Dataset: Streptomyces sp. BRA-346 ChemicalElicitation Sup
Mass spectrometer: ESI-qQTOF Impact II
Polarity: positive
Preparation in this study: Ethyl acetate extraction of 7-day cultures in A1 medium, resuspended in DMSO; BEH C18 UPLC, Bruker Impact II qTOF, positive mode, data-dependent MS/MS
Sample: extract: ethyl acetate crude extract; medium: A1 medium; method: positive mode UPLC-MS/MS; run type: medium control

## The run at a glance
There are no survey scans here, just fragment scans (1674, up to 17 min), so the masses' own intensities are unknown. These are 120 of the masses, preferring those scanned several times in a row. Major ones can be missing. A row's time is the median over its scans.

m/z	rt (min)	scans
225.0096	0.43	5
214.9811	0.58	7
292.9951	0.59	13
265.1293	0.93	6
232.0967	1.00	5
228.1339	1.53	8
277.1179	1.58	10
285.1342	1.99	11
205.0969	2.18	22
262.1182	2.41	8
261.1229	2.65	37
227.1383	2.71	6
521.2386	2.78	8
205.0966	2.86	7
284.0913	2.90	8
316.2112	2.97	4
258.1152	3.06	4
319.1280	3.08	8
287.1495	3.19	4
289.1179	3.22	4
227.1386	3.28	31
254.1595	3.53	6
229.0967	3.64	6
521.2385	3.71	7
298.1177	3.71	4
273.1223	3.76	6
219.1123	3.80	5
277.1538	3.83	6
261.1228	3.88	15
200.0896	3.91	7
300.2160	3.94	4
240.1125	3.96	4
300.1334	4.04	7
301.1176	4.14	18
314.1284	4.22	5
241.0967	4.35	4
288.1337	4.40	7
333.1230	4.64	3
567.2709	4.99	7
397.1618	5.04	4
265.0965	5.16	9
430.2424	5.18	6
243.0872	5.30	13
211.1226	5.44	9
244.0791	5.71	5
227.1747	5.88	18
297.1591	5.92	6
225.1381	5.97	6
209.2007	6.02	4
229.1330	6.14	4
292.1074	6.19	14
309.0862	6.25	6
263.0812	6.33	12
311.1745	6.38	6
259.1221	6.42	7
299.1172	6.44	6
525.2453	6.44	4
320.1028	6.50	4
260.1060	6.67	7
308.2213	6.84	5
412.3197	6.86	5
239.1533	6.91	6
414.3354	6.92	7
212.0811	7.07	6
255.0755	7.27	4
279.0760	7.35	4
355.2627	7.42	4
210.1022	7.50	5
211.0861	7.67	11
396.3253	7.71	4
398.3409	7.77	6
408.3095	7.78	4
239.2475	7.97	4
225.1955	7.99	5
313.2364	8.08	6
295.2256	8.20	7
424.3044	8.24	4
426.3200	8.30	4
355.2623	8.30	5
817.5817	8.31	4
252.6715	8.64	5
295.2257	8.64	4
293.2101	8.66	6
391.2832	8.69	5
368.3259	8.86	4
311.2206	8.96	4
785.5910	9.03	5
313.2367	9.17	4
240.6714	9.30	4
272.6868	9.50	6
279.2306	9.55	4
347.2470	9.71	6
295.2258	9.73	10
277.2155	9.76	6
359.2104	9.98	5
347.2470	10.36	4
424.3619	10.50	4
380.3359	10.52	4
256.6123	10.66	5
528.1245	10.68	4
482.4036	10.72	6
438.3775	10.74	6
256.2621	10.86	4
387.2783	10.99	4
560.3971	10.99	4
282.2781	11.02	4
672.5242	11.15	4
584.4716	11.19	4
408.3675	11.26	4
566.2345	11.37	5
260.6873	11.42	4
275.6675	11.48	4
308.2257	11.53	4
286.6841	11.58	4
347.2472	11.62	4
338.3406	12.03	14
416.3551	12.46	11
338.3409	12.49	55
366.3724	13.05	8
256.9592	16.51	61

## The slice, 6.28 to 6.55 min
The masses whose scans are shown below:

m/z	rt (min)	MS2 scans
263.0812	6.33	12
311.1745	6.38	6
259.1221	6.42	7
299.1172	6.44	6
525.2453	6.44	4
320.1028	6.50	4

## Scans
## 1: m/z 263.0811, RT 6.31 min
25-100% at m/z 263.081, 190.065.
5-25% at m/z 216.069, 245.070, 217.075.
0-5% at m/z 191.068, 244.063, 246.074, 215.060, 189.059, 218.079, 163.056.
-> C16H11N2O2+; most likely C16H10N2O2 as [M+H]+. No structure assigned.
Possible structures for C16H10N2O2 [M+H]+ (probability):
14% 5,8-dihydroquinolino[3,4-c]quinoline-6,7-dione, O=c1[nH]c2ccccc2c2c1c(=O)[nH]c1ccccc12
8% 6H-indolo[2,3-b]quinoline-4-carboxylic acid, O=C(O)c1cccc2cc3c(nc12)[nH]c1ccccc13
6% 5H-indolo[3,2-b]quinoline-11-carboxylic acid, O=C(O)c1c2nc3ccccc3c-2[nH]c2ccccc12
72% other

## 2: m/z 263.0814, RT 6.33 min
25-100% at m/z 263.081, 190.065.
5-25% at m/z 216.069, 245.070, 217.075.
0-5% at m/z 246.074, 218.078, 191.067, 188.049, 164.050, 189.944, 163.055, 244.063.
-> C16H11N2O2+; most likely C16H10N2O2 as [M+H]+. No structure assigned.
Possible structures for C16H10N2O2 [M+H]+ (probability):
14% 5,8-dihydroquinolino[3,4-c]quinoline-6,7-dione, O=c1[nH]c2ccccc2c2c1c(=O)[nH]c1ccccc12
8% 6H-indolo[2,3-b]quinoline-4-carboxylic acid, O=C(O)c1cccc2cc3c(nc12)[nH]c1ccccc13
6% 5H-indolo[3,2-b]quinoline-11-carboxylic acid, O=C(O)c1c2nc3ccccc3c-2[nH]c2ccccc12
72% other

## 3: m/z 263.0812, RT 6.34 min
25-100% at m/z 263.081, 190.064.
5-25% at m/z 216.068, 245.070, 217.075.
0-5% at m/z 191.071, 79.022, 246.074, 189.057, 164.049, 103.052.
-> C16H11N2O2+; most likely C16H10N2O2 as [M+H]+. No structure assigned.
Possible structures for C16H10N2O2 [M+H]+ (probability):
14% 5,8-dihydroquinolino[3,4-c]quinoline-6,7-dione, O=c1[nH]c2ccccc2c2c1c(=O)[nH]c1ccccc12
8% 6H-indolo[2,3-b]quinoline-4-carboxylic acid, O=C(O)c1cccc2cc3c(nc12)[nH]c1ccccc13
6% 5H-indolo[3,2-b]quinoline-11-carboxylic acid, O=C(O)c1c2nc3ccccc3c-2[nH]c2ccccc12
72% other

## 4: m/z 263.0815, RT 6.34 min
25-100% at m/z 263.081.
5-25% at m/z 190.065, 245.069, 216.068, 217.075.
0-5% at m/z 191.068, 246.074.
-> C16H11N2O2+; most likely C16H10N2O2 as [M+H]+. No structure assigned.
Possible structures for C16H10N2O2 [M+H]+ (probability):
14% 5,8-dihydroquinolino[3,4-c]quinoline-6,7-dione, O=c1[nH]c2ccccc2c2c1c(=O)[nH]c1ccccc12
8% 6H-indolo[2,3-b]quinoline-4-carboxylic acid, O=C(O)c1cccc2cc3c(nc12)[nH]c1ccccc13
6% 5H-indolo[3,2-b]quinoline-11-carboxylic acid, O=C(O)c1c2nc3ccccc3c-2[nH]c2ccccc12
72% other

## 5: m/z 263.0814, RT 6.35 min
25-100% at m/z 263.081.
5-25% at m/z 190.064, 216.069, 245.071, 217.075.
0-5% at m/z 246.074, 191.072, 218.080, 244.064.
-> C16H11N2O2+; most likely C16H10N2O2 as [M+H]+. No structure assigned.
Possible structures for C16H10N2O2 [M+H]+ (probability):
14% 5,8-dihydroquinolino[3,4-c]quinoline-6,7-dione, O=c1[nH]c2ccccc2c2c1c(=O)[nH]c1ccccc12
8% 6H-indolo[2,3-b]quinoline-4-carboxylic acid, O=C(O)c1cccc2cc3c(nc12)[nH]c1ccccc13
6% 5H-indolo[3,2-b]quinoline-11-carboxylic acid, O=C(O)c1c2nc3ccccc3c-2[nH]c2ccccc12
72% other

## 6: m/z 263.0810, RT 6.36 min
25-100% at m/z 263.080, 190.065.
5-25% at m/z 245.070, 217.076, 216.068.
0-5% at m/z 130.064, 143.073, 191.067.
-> C16H11N2O2+; most likely C16H10N2O2 as [M+H]+. No structure assigned.
Possible structures for C16H10N2O2 [M+H]+ (probability):
13% 5,8-dihydroquinolino[3,4-c]quinoline-6,7-dione, O=c1[nH]c2ccccc2c2c1c(=O)[nH]c1ccccc12
8% 6H-indolo[2,3-b]quinoline-4-carboxylic acid, O=C(O)c1cccc2cc3c(nc12)[nH]c1ccccc13
6% 5H-indolo[3,2-b]quinoline-11-carboxylic acid, O=C(O)c1c2nc3ccccc3c-2[nH]c2ccccc12
73% other

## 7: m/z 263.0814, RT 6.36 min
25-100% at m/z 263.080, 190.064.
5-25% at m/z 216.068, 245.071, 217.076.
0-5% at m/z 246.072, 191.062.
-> C16H11N2O2+; most likely C16H10N2O2 as [M+H]+. No structure assigned.
Possible structures for C16H10N2O2 [M+H]+ (probability):
14% 5,8-dihydroquinolino[3,4-c]quinoline-6,7-dione, O=c1[nH]c2ccccc2c2c1c(=O)[nH]c1ccccc12
8% 6H-indolo[2,3-b]quinoline-4-carboxylic acid, O=C(O)c1cccc2cc3c(nc12)[nH]c1ccccc13
6% 5H-indolo[3,2-b]quinoline-11-carboxylic acid, O=C(O)c1c2nc3ccccc3c-2[nH]c2ccccc12
72% other

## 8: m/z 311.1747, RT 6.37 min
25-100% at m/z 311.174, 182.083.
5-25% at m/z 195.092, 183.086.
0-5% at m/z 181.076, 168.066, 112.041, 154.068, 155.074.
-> C19H23N2O2+; most likely C19H22N2O2 as [M+H]+. No structure assigned.
Possible structures for C19H22N2O2 [M+H]+ (probability):
17% O=C(O)CCCCCCCc1nccc2c1[nH]c1ccccc12 (in silico)
83% other

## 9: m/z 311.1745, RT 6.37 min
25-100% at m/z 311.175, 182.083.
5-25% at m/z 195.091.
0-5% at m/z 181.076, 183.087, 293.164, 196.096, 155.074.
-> C19H23N2O2+; most likely C19H22N2O2 as [M+H]+. No structure assigned.
Possible structures for C19H22N2O2 [M+H]+ (probability):
17% O=C(O)CCCCCCCc1nccc2c1[nH]c1ccccc12 (in silico)
83% other

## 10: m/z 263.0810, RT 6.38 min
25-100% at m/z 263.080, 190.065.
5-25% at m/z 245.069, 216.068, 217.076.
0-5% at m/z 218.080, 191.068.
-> C16H11N2O2+; most likely C16H10N2O2 as [M+H]+. No structure assigned.
Possible structures for C16H10N2O2 [M+H]+ (probability):
14% 5,8-dihydroquinolino[3,4-c]quinoline-6,7-dione, O=c1[nH]c2ccccc2c2c1c(=O)[nH]c1ccccc12
8% 6H-indolo[2,3-b]quinoline-4-carboxylic acid, O=C(O)c1cccc2cc3c(nc12)[nH]c1ccccc13
6% 5H-indolo[3,2-b]quinoline-11-carboxylic acid, O=C(O)c1c2nc3ccccc3c-2[nH]c2ccccc12
72% other

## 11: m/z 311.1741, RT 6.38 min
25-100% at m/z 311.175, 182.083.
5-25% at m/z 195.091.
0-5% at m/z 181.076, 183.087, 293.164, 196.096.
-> C19H23N2O2+; most likely C19H22N2O2 as [M+H]+. No structure assigned.
Possible structures for C19H22N2O2 [M+H]+ (probability):
17% O=C(O)CCCCCCCc1nccc2c1[nH]c1ccccc12 (in silico)
83% other

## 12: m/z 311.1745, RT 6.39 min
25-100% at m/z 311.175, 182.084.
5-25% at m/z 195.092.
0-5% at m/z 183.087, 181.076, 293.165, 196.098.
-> C19H23N2O2+; most likely C19H22N2O2 as [M+H]+. No structure assigned.
Possible structures for C19H22N2O2 [M+H]+ (probability):
17% O=C(O)CCCCCCCc1nccc2c1[nH]c1ccccc12 (in silico)
83% other

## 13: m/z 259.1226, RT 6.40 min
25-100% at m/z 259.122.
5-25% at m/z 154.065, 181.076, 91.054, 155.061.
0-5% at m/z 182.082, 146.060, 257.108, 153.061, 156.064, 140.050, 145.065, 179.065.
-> C18H15N2+; most likely C18H14N2 as [M+H]+. No structure assigned.
Possible structures for C18H14N2 [M+H]+ (probability):
25% 1-benzyl-9H-pyrido[3,4-b]indole, c1ccc(Cc2nccc3c2[nH]c2ccccc23)cc1
8% Marinoquinoline C, c1ccc(Cc2nc3ccccc3c3cc[nH]c23)cc1
67% other

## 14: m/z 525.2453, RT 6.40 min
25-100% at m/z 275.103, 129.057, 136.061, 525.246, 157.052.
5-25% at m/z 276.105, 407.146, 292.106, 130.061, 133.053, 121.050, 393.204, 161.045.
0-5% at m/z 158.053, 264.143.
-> Fragments with one fitting formula: 136.061 C5H6N5+, 121.050 C5H5N4+.

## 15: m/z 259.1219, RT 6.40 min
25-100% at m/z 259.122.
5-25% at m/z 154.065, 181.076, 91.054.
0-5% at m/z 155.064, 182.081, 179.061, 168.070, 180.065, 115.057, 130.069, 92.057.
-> C18H15N2+; most likely C18H14N2 as [M+H]+. No structure assigned.
Possible structures for C18H14N2 [M+H]+ (probability):
25% 1-benzyl-9H-pyrido[3,4-b]indole, c1ccc(Cc2nccc3c2[nH]c2ccccc23)cc1
8% Marinoquinoline C, c1ccc(Cc2nc3ccccc3c3cc[nH]c23)cc1
67% other

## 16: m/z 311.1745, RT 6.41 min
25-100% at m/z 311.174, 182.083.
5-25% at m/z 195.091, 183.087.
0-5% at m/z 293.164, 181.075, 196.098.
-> C19H23N2O2+; most likely C19H22N2O2 as [M+H]+. No structure assigned.
Possible structures for C19H22N2O2 [M+H]+ (probability):
17% O=C(O)CCCCCCCc1nccc2c1[nH]c1ccccc12 (in silico)
83% other

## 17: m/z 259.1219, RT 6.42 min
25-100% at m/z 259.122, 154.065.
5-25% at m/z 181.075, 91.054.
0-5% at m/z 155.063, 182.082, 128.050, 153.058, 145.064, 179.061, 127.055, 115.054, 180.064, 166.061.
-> C18H15N2+; most likely C18H14N2 as [M+H]+. No structure assigned.
Possible structures for C18H14N2 [M+H]+ (probability):
25% 1-benzyl-9H-pyrido[3,4-b]indole, c1ccc(Cc2nccc3c2[nH]c2ccccc23)cc1
8% Marinoquinoline C, c1ccc(Cc2nc3ccccc3c3cc[nH]c23)cc1
67% other

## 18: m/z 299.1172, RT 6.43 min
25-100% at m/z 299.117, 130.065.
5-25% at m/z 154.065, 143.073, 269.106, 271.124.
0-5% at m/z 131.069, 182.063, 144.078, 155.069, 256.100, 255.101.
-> Tentative composition C20H15N2O+.

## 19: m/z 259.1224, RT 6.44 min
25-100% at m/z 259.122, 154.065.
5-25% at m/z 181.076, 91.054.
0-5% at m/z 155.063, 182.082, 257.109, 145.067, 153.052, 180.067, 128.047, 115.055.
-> C18H15N2+; most likely C18H14N2 as [M+H]+. No structure assigned.
Possible structures for C18H14N2 [M+H]+ (probability):
25% 1-benzyl-9H-pyrido[3,4-b]indole, c1ccc(Cc2nccc3c2[nH]c2ccccc23)cc1
8% Marinoquinoline C, c1ccc(Cc2nc3ccccc3c3cc[nH]c23)cc1
67% other

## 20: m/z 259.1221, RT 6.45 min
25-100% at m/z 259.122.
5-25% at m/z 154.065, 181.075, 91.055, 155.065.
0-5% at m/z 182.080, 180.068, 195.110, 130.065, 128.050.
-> C18H15N2+; most likely C18H14N2 as [M+H]+. No structure assigned.
Possible structures for C18H14N2 [M+H]+ (probability):
25% 1-benzyl-9H-pyrido[3,4-b]indole, c1ccc(Cc2nccc3c2[nH]c2ccccc23)cc1
8% Marinoquinoline C, c1ccc(Cc2nc3ccccc3c3cc[nH]c23)cc1
67% other

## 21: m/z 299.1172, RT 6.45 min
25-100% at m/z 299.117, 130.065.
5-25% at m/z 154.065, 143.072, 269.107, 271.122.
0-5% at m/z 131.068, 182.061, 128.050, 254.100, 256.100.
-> Tentative composition C20H15N2O+.

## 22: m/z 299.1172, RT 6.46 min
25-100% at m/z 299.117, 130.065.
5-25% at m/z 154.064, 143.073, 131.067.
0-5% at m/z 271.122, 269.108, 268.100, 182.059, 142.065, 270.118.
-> Tentative composition C20H15N2O+.

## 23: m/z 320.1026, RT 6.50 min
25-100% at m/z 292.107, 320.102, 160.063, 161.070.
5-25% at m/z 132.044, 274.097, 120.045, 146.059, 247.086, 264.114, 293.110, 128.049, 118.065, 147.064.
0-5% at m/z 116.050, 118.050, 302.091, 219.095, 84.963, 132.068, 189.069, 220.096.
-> Losses from the precursor: CO to 292.107, CH2O2 to 274.097. C18H14N3O3+; most likely C18H13N3O3 as [M+H]+. No structure assigned.

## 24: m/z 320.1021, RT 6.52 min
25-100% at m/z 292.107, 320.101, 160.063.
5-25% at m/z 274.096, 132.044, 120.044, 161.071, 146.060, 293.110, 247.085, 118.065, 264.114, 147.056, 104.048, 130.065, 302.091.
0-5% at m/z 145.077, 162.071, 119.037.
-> C18H14N3O3+; most likely C18H13N3O3 as [M+H]+. No structure assigned.

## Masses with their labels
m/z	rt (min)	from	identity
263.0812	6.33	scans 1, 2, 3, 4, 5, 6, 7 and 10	probably C16H10N2O2 [M+H]+
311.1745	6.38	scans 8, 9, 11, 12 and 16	probably C19H22N2O2 [M+H]+
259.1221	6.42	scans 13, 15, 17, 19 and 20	probably C18H14N2 [M+H]+
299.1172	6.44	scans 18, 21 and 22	tentatively C20H15N2O+
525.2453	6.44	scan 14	unknown
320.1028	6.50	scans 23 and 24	probably C18H13N3O3 [M+H]+